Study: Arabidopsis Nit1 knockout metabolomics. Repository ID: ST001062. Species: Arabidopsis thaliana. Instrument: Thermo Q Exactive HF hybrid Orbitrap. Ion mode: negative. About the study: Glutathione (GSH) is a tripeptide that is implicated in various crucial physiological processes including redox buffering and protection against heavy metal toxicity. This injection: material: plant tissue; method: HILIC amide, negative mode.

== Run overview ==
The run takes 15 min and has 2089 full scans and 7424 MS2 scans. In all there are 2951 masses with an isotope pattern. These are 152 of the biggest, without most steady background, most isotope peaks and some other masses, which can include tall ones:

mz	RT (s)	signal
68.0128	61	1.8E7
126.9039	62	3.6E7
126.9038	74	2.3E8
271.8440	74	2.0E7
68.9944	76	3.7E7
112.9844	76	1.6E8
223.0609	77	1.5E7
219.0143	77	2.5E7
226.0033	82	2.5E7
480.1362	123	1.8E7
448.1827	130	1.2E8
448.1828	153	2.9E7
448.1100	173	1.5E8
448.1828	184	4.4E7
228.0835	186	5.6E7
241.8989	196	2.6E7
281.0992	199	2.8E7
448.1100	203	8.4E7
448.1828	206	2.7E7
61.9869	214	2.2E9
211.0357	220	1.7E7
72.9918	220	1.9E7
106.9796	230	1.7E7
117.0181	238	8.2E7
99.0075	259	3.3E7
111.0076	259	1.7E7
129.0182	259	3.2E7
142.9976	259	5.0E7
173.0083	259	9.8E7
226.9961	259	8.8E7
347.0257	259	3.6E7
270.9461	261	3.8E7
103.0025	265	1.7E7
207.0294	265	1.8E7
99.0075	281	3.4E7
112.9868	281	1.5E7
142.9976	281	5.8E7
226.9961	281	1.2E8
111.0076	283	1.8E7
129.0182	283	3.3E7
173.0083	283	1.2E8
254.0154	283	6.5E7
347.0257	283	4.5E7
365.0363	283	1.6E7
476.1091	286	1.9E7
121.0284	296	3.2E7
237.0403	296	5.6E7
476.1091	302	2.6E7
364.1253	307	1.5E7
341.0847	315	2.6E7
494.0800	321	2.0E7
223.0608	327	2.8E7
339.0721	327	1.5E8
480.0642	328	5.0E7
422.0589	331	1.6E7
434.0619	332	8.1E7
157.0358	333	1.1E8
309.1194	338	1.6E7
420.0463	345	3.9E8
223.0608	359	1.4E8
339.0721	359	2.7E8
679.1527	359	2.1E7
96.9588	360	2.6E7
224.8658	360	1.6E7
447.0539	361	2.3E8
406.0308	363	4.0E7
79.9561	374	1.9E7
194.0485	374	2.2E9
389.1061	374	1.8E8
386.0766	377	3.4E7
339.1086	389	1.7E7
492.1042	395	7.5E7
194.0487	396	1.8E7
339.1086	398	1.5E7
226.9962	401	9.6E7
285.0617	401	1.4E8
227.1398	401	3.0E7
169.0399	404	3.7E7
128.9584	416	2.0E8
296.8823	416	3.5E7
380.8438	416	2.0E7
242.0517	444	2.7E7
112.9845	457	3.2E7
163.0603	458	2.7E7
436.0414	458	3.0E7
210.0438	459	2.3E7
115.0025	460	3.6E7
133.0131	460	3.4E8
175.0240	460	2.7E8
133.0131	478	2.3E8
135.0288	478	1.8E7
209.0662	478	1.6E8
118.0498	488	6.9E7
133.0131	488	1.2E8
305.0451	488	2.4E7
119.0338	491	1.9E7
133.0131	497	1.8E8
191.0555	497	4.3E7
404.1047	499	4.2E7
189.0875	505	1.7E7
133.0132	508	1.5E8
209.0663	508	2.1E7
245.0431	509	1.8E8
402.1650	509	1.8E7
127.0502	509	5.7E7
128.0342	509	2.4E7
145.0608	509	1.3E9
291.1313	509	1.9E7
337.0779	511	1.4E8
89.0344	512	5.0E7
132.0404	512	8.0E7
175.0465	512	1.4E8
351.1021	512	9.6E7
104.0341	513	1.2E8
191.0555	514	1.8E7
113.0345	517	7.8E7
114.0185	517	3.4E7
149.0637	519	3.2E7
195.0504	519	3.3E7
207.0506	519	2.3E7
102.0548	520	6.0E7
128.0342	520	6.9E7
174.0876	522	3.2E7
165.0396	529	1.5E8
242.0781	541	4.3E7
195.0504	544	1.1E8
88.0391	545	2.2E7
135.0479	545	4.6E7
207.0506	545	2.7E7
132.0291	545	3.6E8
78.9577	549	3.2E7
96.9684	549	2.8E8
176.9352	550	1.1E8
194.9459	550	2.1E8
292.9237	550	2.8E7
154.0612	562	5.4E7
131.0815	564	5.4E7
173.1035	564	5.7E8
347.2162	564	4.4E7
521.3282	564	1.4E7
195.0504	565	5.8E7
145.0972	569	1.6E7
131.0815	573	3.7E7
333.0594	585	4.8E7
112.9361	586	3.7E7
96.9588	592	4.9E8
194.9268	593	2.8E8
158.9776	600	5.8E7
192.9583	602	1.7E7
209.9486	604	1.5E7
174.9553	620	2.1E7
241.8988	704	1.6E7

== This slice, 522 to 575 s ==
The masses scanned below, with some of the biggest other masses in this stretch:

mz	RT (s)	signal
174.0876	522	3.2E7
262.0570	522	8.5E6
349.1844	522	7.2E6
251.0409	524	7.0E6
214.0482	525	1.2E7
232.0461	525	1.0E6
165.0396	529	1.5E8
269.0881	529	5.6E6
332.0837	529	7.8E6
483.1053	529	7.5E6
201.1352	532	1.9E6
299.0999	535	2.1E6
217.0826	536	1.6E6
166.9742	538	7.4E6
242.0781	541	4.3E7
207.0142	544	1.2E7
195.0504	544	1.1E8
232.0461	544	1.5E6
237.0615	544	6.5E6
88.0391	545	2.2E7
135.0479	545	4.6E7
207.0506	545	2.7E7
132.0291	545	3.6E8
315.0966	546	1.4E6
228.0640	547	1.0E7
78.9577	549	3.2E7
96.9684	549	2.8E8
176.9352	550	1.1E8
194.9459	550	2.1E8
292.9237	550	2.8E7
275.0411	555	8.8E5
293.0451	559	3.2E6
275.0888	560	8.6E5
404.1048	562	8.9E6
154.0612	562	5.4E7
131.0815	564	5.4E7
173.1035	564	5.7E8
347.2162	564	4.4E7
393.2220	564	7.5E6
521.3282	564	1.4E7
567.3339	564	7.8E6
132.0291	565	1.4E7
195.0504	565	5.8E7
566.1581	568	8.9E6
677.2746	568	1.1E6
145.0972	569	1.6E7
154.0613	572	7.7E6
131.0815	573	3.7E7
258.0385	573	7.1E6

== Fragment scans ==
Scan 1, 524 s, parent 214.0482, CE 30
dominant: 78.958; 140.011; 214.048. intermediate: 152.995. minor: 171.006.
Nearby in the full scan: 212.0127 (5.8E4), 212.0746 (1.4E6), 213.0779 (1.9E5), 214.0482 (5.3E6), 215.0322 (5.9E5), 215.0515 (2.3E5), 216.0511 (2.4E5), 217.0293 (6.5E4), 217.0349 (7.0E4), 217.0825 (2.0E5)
The ion is C5H13NO6P-.
Annotated peaks:
  214.048 C5H13NO6P- precursor
  152.995 C3H6O5P- loss of C2H7NO
  140.011 C2H7NO4P- loss of C3H6O2
  78.958 O3P-

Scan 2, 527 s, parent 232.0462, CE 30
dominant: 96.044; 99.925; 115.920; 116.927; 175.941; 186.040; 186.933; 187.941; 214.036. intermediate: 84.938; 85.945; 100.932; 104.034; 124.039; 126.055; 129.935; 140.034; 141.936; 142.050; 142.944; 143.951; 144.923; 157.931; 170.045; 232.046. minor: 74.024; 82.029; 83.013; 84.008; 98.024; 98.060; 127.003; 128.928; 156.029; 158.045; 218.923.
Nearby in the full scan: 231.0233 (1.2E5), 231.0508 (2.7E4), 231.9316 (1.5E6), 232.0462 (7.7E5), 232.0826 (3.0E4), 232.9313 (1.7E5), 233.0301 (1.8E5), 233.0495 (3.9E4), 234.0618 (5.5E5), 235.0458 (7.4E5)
The ion is C8H10NO7-. Some main peaks are unassigned, so the spectrum may be mixed. The spectrum may be mixed.

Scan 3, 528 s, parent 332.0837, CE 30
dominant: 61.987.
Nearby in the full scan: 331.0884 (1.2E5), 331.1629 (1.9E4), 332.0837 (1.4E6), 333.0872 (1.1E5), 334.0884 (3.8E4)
The ion is C9H18NO12-.

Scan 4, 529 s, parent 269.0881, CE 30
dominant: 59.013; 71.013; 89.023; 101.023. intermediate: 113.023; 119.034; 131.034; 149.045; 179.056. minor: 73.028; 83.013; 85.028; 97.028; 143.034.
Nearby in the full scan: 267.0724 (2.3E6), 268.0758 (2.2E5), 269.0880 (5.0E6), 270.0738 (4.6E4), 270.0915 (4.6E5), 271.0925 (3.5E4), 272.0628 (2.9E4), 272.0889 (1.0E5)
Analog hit: Perseitol | OCC(O)C(O)C(O)C(O)C(O)CO | [M-H]- | delta +58.0055 | +C2H2O2. That gives C9H18O9 ([M-H]-). The link is tentative.
Annotated peaks:
  179.056 C6H11O6- loss of C3H6O3
  149.045 C5H9O5-
  143.034 C6H7O4-
  131.034 C5H7O4-
  119.034 C4H7O4-
  113.023 C5H5O3-
  101.023 C4H5O3-
  97.028 C5H5O2-
  89.023 C3H5O3-
  85.028 C4H5O2-
  83.013 C4H3O2-
  73.028 C3H5O2-
  71.013 C3H3O2-
  59.013 C2H3O2-

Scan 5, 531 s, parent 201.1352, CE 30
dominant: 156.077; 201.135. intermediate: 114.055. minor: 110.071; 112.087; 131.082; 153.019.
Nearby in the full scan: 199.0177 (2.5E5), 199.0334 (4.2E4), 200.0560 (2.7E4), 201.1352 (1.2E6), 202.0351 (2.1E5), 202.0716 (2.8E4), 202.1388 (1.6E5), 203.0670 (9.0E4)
Likely formula C8H18N4O2 ([M-H]-, ion C8H17N4O2-).
Annotated peaks:
  201.135 C8H17N4O2- precursor
  156.077 C6H10N3O2- loss of C2H7N
  131.082 C5H11N2O2- loss of C3H6N2
  114.055 C5H8NO2- loss of C3H9N3
  112.087 C5H10N3- loss of C3H7NO2
Possible structures for C8H18N4O2 [M-H]- (probability):
  N,N-dimethylarginine, [H]N=C(NCCCC(N)C(=O)O)N(C)C 14%
  not listed 86%

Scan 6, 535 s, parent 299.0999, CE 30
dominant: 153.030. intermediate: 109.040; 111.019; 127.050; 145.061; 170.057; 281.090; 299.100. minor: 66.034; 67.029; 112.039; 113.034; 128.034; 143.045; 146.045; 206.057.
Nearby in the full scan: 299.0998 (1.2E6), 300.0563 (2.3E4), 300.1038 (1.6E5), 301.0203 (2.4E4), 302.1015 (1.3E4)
The ion is C11H15N4O6-. Likely class: Carboxylic acids and derivatives.
Annotated peaks:
  299.100 C11H15N4O6- precursor
  170.057 C6H8N3O3-
  153.030 C6H5N2O3-
  146.045 C5H8NO4-
  145.061 C5H9N2O3-
  128.034 C5H6NO3-
  127.050 C5H7N2O2-
  111.019 C4H3N2O2-
  109.040 C5H5N2O-

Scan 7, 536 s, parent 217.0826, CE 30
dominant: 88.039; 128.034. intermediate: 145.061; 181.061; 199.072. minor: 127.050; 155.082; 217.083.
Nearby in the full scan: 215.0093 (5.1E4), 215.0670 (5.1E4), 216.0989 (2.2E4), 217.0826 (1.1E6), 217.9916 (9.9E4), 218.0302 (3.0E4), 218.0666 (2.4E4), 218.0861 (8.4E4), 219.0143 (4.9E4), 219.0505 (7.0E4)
The ion is C8H13N2O5-.
Annotated peaks:
  217.083 C8H13N2O5- precursor
  199.072 C8H11N2O4- loss of H2O
  181.061 C8H9N2O3- loss of 2 H2O
  155.082 C7H11N2O2- loss of CH2O3
  145.061 C5H9N2O3- loss of C3H4O2
  128.034 C5H6NO3- loss of C3H7NO2
  88.039 C3H6NO2-

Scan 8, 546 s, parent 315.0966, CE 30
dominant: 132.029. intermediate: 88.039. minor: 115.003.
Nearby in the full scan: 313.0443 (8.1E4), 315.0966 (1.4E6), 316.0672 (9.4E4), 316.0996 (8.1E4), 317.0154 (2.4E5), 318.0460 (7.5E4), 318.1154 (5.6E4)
Low-mass fragments fit 115.003 C4H3O4-, 88.039 C3H6NO2-. Formula candidates: C16H15N2O5-, score 0.14.

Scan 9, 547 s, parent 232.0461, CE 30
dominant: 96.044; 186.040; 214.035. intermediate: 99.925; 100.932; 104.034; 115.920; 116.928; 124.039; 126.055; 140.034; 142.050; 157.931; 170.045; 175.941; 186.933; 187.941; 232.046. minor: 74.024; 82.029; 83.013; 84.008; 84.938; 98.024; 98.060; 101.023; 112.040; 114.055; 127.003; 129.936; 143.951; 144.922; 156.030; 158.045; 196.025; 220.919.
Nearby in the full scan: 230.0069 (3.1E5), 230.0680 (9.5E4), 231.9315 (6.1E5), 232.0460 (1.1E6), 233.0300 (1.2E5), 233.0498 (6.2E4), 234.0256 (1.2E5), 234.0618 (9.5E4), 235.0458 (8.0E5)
The ion is C8H10NO7-.
Annotated peaks:
  232.046 C8H10NO7- precursor
  186.040 C7H8NO5- loss of CH2O2
  170.045 C7H8NO4- loss of CH2O3
  158.045 C6H8NO4- loss of C2H2O3
  142.050 C6H8NO3- loss of C2H2O4
  140.034 C6H6NO3- loss of C2H4O4
  126.055 C6H8NO2-
  124.039 C6H6NO2-
  104.034 C3H6NO3-
  96.044 C5H6NO-
  84.008 C3H2NO2-
  74.024 C2H4NO2-

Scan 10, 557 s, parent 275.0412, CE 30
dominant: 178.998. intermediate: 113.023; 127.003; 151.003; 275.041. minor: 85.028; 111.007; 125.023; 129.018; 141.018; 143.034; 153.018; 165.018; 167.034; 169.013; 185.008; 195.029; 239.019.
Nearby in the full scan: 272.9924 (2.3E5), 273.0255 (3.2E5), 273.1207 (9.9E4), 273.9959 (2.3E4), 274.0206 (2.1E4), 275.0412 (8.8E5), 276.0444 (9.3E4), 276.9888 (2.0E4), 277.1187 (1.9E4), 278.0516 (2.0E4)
Best ion formula, uncertain: C10H11O9-.
Annotated peaks:
  275.041 C10H11O9- precursor
  239.019 C10H7O7- loss of 2 H2O
  195.029 C9H7O5- loss of CH4O4
  185.008 C7H5O6- loss of C3H6O3
  169.013 C7H5O5-
  141.018 C6H5O4-
  129.018 C5H5O4-
  127.003 C5H3O4-
  125.023 C6H5O3-
  113.023 C5H5O3-
  85.028 C4H5O2-

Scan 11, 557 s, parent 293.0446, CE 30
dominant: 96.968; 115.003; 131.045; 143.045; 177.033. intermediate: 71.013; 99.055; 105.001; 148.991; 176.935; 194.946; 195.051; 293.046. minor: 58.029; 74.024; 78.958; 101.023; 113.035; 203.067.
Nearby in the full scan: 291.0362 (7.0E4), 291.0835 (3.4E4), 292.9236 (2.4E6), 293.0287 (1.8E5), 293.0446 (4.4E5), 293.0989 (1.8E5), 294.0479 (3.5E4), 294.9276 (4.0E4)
The ion is C9H13N2O7S-. Likely class: Carboxylic acids and derivatives.
Annotated peaks:
  293.046 C9H13N2O7S- precursor
  195.051 C9H9NO4-•
  194.946 C3HNO7S-•
  177.033 C5H9N2O3S-
  148.991 C4H5O4S-
  143.045 C5H7N2O3-
  131.045 C4H7N2O3-
  115.003 C4H3O4-
  113.035 C4H5N2O2-
  105.001 C3H5O2S-
  99.055 C4H7N2O-
  74.024 C2H4NO2-
  71.013 C3H3O2-
  58.029 C2H4NO-

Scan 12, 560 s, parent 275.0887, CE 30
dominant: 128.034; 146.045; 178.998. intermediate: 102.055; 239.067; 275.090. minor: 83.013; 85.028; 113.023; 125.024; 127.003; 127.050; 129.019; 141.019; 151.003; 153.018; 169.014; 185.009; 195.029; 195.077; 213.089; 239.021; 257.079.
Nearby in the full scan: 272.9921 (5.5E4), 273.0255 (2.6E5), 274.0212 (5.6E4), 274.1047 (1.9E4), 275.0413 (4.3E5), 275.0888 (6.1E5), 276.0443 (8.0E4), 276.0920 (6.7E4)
The ion is C10H15N2O7-. Likely class: Carboxylic acids and derivatives.
Annotated peaks:
  195.029 C9H7O5-
  153.018 C7H5O4-
  146.045 C5H8NO4-
  129.019 C5H5O4-
  128.034 C5H6NO3-
  127.050 C5H7N2O2-
  127.003 C5H3O4-
  125.024 C6H5O3-
  113.023 C5H5O3-
  102.055 C4H8NO2-
  85.028 C4H5O2-

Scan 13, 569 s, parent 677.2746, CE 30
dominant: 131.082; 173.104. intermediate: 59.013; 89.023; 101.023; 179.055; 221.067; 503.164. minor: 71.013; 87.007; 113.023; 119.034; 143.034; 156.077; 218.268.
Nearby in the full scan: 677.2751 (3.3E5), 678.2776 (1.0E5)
Low-mass fragments fit 101.023 C4H5O3-, 89.023 C3H5O3-, 71.013 C3H3O2-, 59.013 C2H3O2-. Often a marker: 89.023 (lactate); isomers are possible.

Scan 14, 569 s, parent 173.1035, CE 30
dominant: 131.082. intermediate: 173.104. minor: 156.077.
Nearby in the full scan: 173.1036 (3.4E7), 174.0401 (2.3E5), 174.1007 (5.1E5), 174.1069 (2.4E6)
Arginine, NC(N)=NCCCC(N)C(=O)O; C6H14N4O2, [M-H]-. No standard was run.
Annotated peaks:
  173.104 C6H13N4O2- precursor
  156.077 C6H10N3O2- loss of NH3
  131.082 C5H11N2O2- loss of CH2N2
Possible structures for C6H14N4O2 [M-H]- (probability):
  Arginine, NC(N)=NCCCC(N)C(=O)O 92%
  not listed 8%

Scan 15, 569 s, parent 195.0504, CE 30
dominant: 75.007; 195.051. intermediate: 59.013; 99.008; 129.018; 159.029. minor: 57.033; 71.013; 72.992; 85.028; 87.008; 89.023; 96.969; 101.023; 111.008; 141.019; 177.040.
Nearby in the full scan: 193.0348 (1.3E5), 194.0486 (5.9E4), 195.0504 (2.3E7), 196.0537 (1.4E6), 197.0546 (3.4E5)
[M-H]- of C6H12O7. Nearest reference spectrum Gluconic acid, O=C(O)C(O)C(O)C(O)C(O)CO; the fit is partial, so an isomer is as likely. Belongs to Organic oxygen compounds / Organooxygen compounds.
Annotated peaks:
  195.051 C6H11O7- precursor
  177.040 C6H9O6- loss of H2O
  159.029 C6H7O5- loss of 2 H2O
  141.019 C6H5O4- loss of 3 H2O
  129.018 C5H5O4-
  111.008 C5H3O3-
  101.023 C4H5O3- loss of C2H6O4
  99.008 C4H3O3-
  89.023 C3H5O3-
  87.008 C3H3O3-
  85.028 C4H5O2-
  75.007 C2H3O3-
  72.992 C2HO3-
  71.013 C3H3O2-
  59.013 C2H3O2-
  57.033 C3H5O-

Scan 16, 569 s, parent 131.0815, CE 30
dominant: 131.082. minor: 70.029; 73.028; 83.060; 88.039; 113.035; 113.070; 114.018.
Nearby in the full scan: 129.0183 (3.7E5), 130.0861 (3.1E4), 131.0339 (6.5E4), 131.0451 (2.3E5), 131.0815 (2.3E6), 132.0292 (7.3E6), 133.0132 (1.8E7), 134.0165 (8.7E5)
Comes out with scan 14, which has this ion among its fragments, so it may be a piece formed before the scan. Going by this scan only: The ion is C5H11N2O2-.
Annotated peaks:
  131.082 C5H11N2O2- precursor
  113.070 C5H9N2O- loss of H2O
  88.039 C3H6NO2- loss of C2H5N
  83.060 C4H7N2- loss of CH4O2
  73.028 C3H5O2- loss of C2H6N2
  70.029 C3H4NO- loss of C2H7NO

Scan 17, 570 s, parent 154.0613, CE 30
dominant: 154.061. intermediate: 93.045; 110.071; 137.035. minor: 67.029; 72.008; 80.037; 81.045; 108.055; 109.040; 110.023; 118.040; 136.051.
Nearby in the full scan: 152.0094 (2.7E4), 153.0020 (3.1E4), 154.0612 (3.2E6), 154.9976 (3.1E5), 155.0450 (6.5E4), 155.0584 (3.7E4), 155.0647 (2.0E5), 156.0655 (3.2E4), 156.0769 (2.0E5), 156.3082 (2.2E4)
histidine, C6H9N3O2, [M-H]-, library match (level 2). SMILES [nH]1cnc(CC(N)C(=O)O)c1. Compound class: Carboxylic acids and derivatives.
Annotated peaks:
  154.061 C6H8N3O2- precursor
  137.035 C6H5N2O2- loss of NH3
  136.051 C6H6N3O- loss of H2O
  118.040 C6H4N3- loss of 2 H2O
  110.071 C5H8N3- loss of CO2
  109.040 C5H5N2O- loss of CH3NO
  108.055 C5H6N3- loss of CH2O2
  93.045 C5H5N2- loss of CH3NO2
  81.045 C4H5N2- from *Cc1c[nH]cn1
  72.008 C2H2NO2- loss of C4H6N2
  67.029 C3H3N2- loss of C3H5NO2

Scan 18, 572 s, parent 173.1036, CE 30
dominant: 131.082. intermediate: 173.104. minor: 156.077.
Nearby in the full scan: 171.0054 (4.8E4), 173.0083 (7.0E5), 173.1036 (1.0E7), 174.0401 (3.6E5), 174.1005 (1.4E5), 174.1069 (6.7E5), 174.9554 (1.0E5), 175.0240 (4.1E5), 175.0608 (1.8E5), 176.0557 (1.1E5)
The ion is C6H13N4O2-. Likely class: Carboxylic acids and derivatives.
Annotated peaks:
  173.104 C6H13N4O2- precursor
  156.077 C6H10N3O2- loss of NH3
  131.082 C5H11N2O2- loss of CH2N2

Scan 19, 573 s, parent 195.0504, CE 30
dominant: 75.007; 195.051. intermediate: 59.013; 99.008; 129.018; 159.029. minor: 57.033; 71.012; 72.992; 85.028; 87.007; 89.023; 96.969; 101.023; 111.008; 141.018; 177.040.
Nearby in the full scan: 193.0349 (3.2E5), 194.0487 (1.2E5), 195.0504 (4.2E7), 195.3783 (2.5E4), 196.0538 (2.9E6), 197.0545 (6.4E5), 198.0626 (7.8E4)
Formula C6H12O7, ion [M-H]-. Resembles Gluconic acid (O=C(O)C(O)C(O)C(O)C(O)CO) but not peak for peak; possibly an isomer.
Annotated peaks:
  195.051 C6H11O7- precursor
  177.040 C6H9O6- loss of H2O
  159.029 C6H7O5- loss of 2 H2O
  129.018 C5H5O4-
  99.008 C4H3O3-
  89.023 C3H5O3-
  87.007 C3H3O3-
  85.028 C4H5O2-
  75.007 C2H3O3-
  72.992 C2HO3-
  71.012 C3H3O2-
  59.013 C2H3O2-
  57.033 C3H5O-

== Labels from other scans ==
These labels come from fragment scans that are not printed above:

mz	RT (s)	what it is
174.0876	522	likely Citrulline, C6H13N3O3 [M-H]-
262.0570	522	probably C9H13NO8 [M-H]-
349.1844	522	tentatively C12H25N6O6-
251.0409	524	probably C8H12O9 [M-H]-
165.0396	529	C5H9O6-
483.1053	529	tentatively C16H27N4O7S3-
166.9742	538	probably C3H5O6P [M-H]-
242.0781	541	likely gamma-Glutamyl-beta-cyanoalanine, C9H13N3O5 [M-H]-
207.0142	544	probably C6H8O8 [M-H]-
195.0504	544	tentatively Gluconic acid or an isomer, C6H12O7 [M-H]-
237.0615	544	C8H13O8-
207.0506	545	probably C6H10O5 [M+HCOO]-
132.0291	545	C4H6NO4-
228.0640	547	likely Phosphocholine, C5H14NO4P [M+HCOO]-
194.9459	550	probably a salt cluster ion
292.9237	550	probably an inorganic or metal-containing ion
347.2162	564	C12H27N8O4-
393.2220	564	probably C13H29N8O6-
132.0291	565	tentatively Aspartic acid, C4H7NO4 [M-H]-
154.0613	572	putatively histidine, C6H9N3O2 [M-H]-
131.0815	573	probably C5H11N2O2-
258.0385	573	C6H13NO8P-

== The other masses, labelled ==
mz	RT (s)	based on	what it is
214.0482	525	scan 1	C5H13NO6P-
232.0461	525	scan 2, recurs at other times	probably C8H10NO7- (the spectrum may be mixed) (perhaps background, or a peak's tail)
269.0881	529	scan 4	probably C9H18O9 [M-H]-
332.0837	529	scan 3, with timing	probably [M+NO3]- of the molecule that gives 269.0881 (C9H18O9)
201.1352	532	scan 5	probably C8H18N4O2 [M-H]-
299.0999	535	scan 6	C11H15N4O6-
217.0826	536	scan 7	C8H13N2O5-
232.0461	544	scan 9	C8H10NO7-
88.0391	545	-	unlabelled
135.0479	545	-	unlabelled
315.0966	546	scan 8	unlabelled
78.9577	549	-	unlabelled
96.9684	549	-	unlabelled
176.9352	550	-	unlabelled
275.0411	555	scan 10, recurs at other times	tentatively C10H11O9- (perhaps background, or a peak's tail)
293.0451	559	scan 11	C9H13N2O7S-
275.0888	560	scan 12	C10H15N2O7-
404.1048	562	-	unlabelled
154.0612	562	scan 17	putatively histidine, C6H9N3O2 [M-H]-
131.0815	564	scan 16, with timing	C5H11N2O2-, probably an in-source fragment of the molecule that gives 173.1035 (Arginine)
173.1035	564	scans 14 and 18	Arginine, C6H14N4O2 [M-H]-
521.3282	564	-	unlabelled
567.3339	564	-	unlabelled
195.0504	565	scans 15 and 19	tentatively Gluconic acid or an isomer, C6H12O7 [M-H]-
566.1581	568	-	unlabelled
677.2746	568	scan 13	unlabelled
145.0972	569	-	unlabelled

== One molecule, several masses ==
- At 529 s, 2 masses probably come from one molecule, C9H18O9: 269.0881 [M-H]- and 332.0837 [M+NO3]-.
- At 564 s, 2 masses probably come from one molecule, Arginine (C6H14N4O2): 173.1035 [M-H]- and 131.0815 fragment.